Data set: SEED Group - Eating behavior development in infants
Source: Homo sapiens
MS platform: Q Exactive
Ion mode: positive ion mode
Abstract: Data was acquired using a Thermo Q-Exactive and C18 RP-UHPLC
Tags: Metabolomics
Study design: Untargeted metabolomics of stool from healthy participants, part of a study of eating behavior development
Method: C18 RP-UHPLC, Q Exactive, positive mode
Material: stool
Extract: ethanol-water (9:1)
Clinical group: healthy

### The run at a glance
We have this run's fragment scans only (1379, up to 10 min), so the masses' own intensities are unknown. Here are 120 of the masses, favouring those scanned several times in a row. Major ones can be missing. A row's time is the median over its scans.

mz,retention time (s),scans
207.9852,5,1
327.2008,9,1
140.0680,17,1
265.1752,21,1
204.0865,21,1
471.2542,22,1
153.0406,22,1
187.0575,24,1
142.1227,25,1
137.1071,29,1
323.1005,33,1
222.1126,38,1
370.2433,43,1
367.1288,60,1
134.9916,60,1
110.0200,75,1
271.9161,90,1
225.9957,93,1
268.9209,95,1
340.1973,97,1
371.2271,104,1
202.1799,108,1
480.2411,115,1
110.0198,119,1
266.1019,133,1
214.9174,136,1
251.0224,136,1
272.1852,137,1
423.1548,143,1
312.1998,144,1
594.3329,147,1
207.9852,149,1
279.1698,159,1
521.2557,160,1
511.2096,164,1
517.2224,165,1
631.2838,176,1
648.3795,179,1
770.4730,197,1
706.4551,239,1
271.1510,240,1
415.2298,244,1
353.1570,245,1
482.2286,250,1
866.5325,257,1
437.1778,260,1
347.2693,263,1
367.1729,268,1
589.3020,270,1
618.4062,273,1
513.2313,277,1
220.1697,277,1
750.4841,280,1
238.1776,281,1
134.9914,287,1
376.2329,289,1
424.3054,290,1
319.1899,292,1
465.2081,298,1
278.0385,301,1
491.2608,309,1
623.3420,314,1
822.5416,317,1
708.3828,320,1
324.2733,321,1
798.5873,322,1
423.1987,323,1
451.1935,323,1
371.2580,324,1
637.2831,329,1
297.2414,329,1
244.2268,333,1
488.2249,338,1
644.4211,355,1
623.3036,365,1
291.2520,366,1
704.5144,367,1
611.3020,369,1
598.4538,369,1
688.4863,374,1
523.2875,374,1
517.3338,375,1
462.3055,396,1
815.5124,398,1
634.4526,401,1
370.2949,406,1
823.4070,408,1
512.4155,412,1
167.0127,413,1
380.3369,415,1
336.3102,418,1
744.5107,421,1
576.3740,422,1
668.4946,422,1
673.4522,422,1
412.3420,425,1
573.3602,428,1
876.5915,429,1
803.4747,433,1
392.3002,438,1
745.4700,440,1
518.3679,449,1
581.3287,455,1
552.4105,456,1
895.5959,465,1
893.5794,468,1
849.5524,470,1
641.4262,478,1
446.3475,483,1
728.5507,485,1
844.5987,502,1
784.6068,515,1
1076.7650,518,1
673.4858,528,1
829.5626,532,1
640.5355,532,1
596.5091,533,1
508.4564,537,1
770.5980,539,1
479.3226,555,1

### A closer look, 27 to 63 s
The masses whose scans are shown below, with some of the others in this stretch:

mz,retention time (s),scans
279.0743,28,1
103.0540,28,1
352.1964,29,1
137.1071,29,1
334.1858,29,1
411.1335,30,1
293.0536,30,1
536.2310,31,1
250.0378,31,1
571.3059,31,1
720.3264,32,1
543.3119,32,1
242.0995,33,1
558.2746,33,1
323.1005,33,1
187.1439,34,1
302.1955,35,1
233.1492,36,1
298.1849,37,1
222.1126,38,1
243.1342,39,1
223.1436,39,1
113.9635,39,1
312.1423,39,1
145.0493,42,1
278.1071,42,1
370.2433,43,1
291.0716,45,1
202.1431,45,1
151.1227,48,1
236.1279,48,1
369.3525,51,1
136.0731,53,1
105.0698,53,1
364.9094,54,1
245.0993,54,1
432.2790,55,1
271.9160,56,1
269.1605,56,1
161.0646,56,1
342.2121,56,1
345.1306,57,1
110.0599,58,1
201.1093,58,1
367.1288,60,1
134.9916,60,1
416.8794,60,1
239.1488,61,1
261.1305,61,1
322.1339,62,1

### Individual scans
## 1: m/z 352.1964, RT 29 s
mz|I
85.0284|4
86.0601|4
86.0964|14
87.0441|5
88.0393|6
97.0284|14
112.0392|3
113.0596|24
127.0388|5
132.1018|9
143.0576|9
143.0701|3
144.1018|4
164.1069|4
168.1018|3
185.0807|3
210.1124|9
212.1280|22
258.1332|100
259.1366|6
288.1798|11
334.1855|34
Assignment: C15H30NO8+; most likely C15H29NO8 as [M+H]+. No structure assigned. Estimated probability 0.91. Likely class: Carboxylic acids and derivatives.
Fragment ions: 85.0284 C4H5O2+; 86.0964 C5H12N+; 87.0441 C4H7O2+; 88.0393 C3H6NO2+; 97.0284 C5H5O2+; 113.0596 C6H9O2+; 127.0388 C6H7O3+; 132.1018 C6H14NO2+; 144.1018 C7H14NO2+; 164.1069 C10H14NO+; 258.1332 C12H20NO5+; 288.1798 C14H26NO5+ loss of CH2O2 + H2O; 334.1855 C15H28NO7+ loss of H2O

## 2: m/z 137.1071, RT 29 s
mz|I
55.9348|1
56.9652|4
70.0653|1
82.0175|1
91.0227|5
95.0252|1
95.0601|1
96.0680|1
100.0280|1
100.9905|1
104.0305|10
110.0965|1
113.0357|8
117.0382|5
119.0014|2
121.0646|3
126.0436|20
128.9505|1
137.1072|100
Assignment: Ion formula probably C8H13N2+.

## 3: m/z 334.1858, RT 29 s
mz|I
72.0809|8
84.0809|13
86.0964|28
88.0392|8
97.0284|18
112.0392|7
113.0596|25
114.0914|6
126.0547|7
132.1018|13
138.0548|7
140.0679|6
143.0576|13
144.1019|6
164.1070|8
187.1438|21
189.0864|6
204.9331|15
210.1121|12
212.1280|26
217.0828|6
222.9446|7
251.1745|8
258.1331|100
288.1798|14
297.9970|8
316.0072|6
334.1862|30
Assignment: Elutes with scan 1, and together they fit one molecule, C15H29NO8, as [M+H]+ there and [M+H-H2O]+ here. So this ion is probably C15H28NO7+.
Fragment ions: 72.0809 C4H10N+; 84.0809 C5H10N+; 86.0964 C5H12N+; 88.0392 C3H6NO2+; 97.0284 C5H5O2+; 112.0392 C5H6NO2+; 113.0596 C6H9O2+; 114.0914 C6H12NO+; 126.0547 C6H8NO2+; 132.1018 C6H14NO2+; 138.0548 C7H8NO2+; 144.1019 C7H14NO2+; 164.1070 C10H14NO+; 212.1280 C11H18NO3+; 258.1331 C12H20NO5+ loss of C3H8O2; 288.1798 C14H26NO5+ loss of CH2O2; 334.1862 C15H28NO7+ (precursor)

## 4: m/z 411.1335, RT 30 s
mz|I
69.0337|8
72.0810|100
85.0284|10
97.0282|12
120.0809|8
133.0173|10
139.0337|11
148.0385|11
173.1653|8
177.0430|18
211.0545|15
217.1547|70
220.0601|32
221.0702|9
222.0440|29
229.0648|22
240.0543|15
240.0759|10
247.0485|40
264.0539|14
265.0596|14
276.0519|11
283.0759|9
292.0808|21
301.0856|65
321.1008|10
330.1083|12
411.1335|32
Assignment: Fragments with one fitting formula: 173.1653 C9H21N2O+, 120.0809 C8H10N+, 97.0282 C5H5O2+, 85.0284 C4H5O2+, 72.0810 C4H10N+, 69.0337 C4H5O+. Formula: undetermined. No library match.

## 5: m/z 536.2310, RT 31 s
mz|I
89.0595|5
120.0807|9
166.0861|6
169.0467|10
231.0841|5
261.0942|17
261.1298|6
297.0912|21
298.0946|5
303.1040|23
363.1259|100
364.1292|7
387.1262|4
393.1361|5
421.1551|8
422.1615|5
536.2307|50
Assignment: Fragments with one fitting formula: 120.0807 C8H10N+, 89.0595 C4H9O2+. Formula: undetermined. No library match.

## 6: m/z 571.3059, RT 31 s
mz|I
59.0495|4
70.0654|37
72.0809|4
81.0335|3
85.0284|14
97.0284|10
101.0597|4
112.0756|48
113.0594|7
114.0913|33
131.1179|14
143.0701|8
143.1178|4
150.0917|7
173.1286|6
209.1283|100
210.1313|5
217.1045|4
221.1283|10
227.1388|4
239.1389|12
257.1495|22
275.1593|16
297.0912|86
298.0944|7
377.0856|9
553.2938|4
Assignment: Fragments with one fitting formula: 173.1286 C8H17N2O2+, 150.0917 C9H12NO+, 143.0701 C7H11O3+, 131.1179 C6H15N2O+, 114.0913 C6H12NO+, 113.0594 C6H9O2+, 112.0756 C6H10NO+, 97.0284 C5H5O2+, 85.0284 C4H5O2+, 70.0654 C4H8N+. Often a marker: 70.0654 (proline immonium); isomers are possible. Formula: undetermined. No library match.

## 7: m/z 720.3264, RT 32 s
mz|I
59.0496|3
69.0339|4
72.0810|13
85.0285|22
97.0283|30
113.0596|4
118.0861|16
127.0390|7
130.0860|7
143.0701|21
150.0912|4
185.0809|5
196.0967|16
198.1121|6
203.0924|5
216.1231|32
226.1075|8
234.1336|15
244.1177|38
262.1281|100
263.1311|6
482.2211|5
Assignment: Fragments with one fitting formula: 143.0701 C7H11O3+, 130.0860 C6H12NO2+, 127.0390 C6H7O3+, 118.0861 C5H12NO2+, 97.0283 C5H5O2+, 85.0285 C4H5O2+, 72.0810 C4H10N+. Formula candidates: C29H54NO19+ 0.38. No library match.

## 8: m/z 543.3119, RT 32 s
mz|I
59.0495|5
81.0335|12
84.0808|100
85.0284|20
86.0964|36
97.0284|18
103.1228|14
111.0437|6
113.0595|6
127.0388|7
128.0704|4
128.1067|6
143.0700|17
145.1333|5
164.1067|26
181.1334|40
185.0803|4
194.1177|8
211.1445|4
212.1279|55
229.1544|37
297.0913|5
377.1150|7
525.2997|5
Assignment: Formula candidates: C23H47N2O12+ 0.62. If C23H47N2O12+: assigned ions: 525.2997 C23H45N2O11+, 229.1544 C11H21N2O3+, 212.1279 C11H18NO3+, 194.1177 C11H16NO2+, 185.0803 C9H13O4+, 181.1334 C10H17N2O+, 164.1067 C10H14NO+, 145.1333 C7H17N2O+, 143.0700 C7H11O3+, 128.1067 C7H14NO+, 128.0704 C6H10NO2+, 127.0388 C6H7O3+, 113.0595 C6H9O2+, 111.0437 C6H7O2+, 103.1228 C5H15N2+, 97.0284 C5H5O2+, 86.0964 C5H12N+, 85.0284 C4H5O2+, 84.0808 C5H10N+, 81.0335 C5H5O+, 59.0495 C3H7O+. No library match.

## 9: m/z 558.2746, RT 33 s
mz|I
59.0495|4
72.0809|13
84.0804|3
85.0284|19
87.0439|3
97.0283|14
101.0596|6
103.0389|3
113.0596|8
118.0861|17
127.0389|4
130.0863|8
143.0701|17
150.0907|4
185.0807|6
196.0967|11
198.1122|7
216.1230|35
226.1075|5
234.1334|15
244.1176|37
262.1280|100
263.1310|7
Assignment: The ion is C23H44NO14+. Estimated probability 0.92.
Fragment ions: 72.0809 C4H10N+; 85.0284 C4H5O2+; 97.0283 C5H5O2+; 101.0596 C5H9O2+; 113.0596 C6H9O2+; 118.0861 C5H12NO2+; 127.0389 C6H7O3+; 130.0863 C6H12NO2+; 143.0701 C7H11O3+; 150.0907 C9H12NO+; 185.0807 C9H13O4+; 196.0967 C10H14NO3+; 198.1122 C10H16NO3+; 216.1230 C10H18NO4+; 226.1075 C11H16NO4+; 234.1334 C10H20NO5+; 244.1176 C11H18NO5+; 262.1280 C11H20NO6+

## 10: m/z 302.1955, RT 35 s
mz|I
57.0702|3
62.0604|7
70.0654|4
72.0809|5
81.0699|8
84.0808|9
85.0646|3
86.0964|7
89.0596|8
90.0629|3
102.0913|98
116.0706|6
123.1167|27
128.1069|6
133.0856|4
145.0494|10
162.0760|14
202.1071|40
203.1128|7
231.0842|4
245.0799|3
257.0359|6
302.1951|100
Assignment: C15H28NO5+; most likely C15H27NO5 as [M+H]+. No structure assigned. Estimated probability 0.96.
Fragment ions: 62.0604 C2H8NO+; 70.0654 C4H8N+; 72.0809 C4H10N+; 81.0699 C6H9+; 84.0808 C5H10N+; 86.0964 C5H12N+; 89.0596 C4H9O2+; 102.0913 C5H12NO+; 116.0706 C5H10NO2+; 123.1167 C9H15+; 128.1069 C7H14NO+; 145.0494 C6H9O4+; 162.0760 C6H12NO4+; 202.1071 C9H16NO4+; 302.1951 C15H28NO5+ (precursor)

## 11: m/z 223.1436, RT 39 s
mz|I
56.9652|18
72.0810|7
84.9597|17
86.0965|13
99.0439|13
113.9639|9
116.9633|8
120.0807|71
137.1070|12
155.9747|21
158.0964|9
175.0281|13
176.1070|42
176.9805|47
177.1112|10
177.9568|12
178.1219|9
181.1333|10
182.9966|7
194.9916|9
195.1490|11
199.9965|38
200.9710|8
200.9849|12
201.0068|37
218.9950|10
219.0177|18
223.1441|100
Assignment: Ion formula probably C12H19N2O2+. This scan alone may not settle the call.

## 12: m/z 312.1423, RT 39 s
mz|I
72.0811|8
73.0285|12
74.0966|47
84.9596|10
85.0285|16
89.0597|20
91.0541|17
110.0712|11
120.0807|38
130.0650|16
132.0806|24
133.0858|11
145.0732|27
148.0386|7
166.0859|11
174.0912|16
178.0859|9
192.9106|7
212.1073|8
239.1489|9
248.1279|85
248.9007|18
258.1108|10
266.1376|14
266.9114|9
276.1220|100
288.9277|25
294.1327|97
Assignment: C15H22NO6+; most likely C15H21NO6 as [M+H]+. No structure assigned. Estimated probability 0.94.
Fragment ions: 72.0811 C4H10N+; 73.0285 C3H5O2+; 74.0966 C4H12N+; 85.0285 C4H5O2+; 89.0597 C4H9O2+; 91.0541 C7H7+; 120.0807 C8H10N+; 130.0650 C9H8N+; 132.0806 C9H10N+; 148.0386 C8H6NO2+; 166.0859 C9H12NO2+; 174.0912 C11H12NO+; 178.0859 C10H12NO2+; 212.1073 C14H14NO+; 248.1279 C14H18NO3+ loss of CH2O2 + H2O; 266.1376 C14H20NO4+ loss of CH2O2; 276.1220 C15H18NO4+ loss of 2 H2O; 294.1327 C15H20NO5+ loss of H2O
Chance of each structure for C15H21NO6 [M+H]+: CC1OC(O)(CNC(Cc2ccccc2)C(=O)O)C(O)C1O (in silico), p=0.13; other, p=0.87

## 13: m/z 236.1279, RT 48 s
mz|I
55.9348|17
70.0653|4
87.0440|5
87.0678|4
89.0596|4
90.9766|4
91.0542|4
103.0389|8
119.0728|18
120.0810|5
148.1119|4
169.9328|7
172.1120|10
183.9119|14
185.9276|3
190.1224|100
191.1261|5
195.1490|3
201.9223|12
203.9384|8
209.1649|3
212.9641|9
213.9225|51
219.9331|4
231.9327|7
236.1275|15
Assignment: C13H18NO3+; most likely C13H17NO3 as [M+H]+. No structure assigned. Estimated probability 0.98. Likely class: Carboxylic acids and derivatives.
Fragment ions: 87.0440 C4H7O2+; 91.0542 C7H7+; 103.0389 C4H7O3+; 119.0728 C8H9N+•; 120.0810 C8H10N+; 172.1120 C12H14N+ loss of CH2O2 + H2O; 190.1224 C12H16NO+ loss of CH2O2; 236.1275 C13H18NO3+ (precursor)
Chance of each structure for C13H17NO3 [M+H]+: CC(=O)C(C)NC(Cc1ccccc1)C(=O)O (in silico), p=0.11; other, p=0.89

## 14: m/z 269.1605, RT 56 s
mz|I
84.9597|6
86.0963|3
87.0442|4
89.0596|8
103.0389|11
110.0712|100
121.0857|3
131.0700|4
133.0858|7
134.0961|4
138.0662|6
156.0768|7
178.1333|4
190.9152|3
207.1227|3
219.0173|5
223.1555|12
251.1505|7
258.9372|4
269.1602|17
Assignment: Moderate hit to Histidinyl-Isoleucine, CCC(C)C(NC(=O)C(N)Cc1c[nH]cn1)C(=O)O; C12H20N4O3 as [M+H]+. The formula is firmer than the structure. The spectrum does not separate it from Histidinyl-Leucine (CC(C)CC(NC(=O)C(N)Cc1c[nH]cn1)C(=O)O).
Fragment ions: 86.0963 C5H12N+; 103.0389 C4H7O3+; 110.0712 C5H8N3+; 138.0662 C6H8N3O+; 156.0768 C6H10N3O2+; 178.1333 C10H16N3+ loss of C2H5NO3; 223.1555 C11H19N4O+ loss of CH2O2; 251.1505 C12H19N4O2+ loss of H2O; 269.1602 C12H21N4O3+ (precursor)

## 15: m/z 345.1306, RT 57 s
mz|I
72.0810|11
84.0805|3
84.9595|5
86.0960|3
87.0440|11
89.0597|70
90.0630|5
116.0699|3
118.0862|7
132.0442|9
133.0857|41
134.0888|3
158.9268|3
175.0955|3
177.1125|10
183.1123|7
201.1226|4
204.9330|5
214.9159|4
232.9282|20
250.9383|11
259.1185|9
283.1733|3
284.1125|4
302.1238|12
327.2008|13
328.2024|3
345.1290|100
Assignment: Precursor loses HNCO to 302.1238. Fragments with one fitting formula: 118.0862 C5H12NO2+, 89.0597 C4H9O2+, 87.0440 C4H7O2+, 72.0810 C4H10N+. Often a marker: 89.0597 (polyethylene glycol unit); isomers are possible. Formula: undetermined. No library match.

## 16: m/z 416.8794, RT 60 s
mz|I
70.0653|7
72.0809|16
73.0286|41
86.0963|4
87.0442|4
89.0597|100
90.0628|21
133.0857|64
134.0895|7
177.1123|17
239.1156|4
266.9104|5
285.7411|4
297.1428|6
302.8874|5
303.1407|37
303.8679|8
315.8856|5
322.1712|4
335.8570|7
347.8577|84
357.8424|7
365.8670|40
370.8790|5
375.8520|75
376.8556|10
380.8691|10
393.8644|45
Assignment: Likely inorganic or metal-containing ion. Estimated probability 0.80.

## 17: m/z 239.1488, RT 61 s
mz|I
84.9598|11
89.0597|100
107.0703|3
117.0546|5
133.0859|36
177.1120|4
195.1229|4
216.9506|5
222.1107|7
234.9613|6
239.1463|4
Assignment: [M+H]+ of C10H22O6, probably pentaethylene glycol, OCCOCCOCCOCCOCCO. Estimated probability 0.86.
Fragment ions: 89.0597 C4H9O2+; 117.0546 C5H9O3+; 239.1463 C10H23O6+ (precursor)
Chance of each structure for C10H22O6 [M+H]+: pentaethylene glycol, OCCOCCOCCOCCOCCO, p=0.86; other, p=0.14

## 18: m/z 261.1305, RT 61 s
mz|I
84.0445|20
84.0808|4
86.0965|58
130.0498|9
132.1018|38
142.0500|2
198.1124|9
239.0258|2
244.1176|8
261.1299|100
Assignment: Fragments with one fitting formula: 132.1018 C6H14NO2+, 86.0965 C5H12N+, 84.0808 C5H10N+, 84.0445 C4H6NO+. Often a marker: 86.0965 (leucine or isoleucine immonium), 84.0445 (glutamate or glutamine fragment); isomers are possible. Formula: undetermined. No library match.

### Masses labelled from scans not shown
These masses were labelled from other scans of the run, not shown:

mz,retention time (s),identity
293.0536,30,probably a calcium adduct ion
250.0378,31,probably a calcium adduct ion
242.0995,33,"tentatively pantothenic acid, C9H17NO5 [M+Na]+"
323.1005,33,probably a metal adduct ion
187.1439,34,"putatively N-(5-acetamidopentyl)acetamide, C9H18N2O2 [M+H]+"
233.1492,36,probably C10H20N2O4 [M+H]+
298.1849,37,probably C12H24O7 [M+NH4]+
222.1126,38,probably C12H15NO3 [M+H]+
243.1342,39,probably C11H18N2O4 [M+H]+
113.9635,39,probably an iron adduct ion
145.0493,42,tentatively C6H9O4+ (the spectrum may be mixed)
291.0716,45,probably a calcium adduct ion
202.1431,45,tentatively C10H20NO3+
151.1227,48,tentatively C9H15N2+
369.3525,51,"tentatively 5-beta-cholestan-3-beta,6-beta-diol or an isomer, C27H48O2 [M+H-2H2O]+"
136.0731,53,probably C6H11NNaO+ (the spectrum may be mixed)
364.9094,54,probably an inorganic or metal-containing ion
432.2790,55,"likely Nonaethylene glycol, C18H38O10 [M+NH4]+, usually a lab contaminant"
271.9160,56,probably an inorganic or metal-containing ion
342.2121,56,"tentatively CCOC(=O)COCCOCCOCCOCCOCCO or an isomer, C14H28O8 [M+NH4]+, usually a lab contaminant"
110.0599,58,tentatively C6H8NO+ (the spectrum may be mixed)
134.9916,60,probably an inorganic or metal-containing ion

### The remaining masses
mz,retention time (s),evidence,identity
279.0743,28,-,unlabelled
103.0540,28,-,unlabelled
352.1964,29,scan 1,probably C15H29NO8 [M+H]+
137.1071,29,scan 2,tentatively C8H13N2+
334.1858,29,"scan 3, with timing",probably [M+H-H2O]+ of the molecule that gives 352.1964 (C15H29NO8)
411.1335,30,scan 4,unlabelled
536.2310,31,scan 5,unlabelled
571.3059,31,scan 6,unlabelled
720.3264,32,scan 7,unlabelled
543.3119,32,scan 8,unlabelled
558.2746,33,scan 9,C23H44NO14+
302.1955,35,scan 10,probably C15H27NO5 [M+H]+
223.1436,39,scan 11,tentatively C12H19N2O2+
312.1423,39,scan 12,probably C15H21NO6 [M+H]+
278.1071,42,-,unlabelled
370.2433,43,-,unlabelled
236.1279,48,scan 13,probably C13H17NO3 [M+H]+
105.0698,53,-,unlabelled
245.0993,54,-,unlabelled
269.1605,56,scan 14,"tentatively Histidinyl-Isoleucine or an isomer, C12H20N4O3 [M+H]+"
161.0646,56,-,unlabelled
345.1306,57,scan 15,unlabelled
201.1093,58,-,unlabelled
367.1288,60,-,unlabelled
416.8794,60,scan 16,probably an inorganic or metal-containing ion
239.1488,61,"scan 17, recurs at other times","likely pentaethylene glycol, C10H22O6 [M+H]+, usually a lab contaminant (perhaps background, or a peak's tail)"
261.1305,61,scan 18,unlabelled
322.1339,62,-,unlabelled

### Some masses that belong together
- At 29 s, 2 masses probably come from one molecule, C15H29NO8: 352.1964 [M+H]+ and 334.1858 [M+H-H2O]+.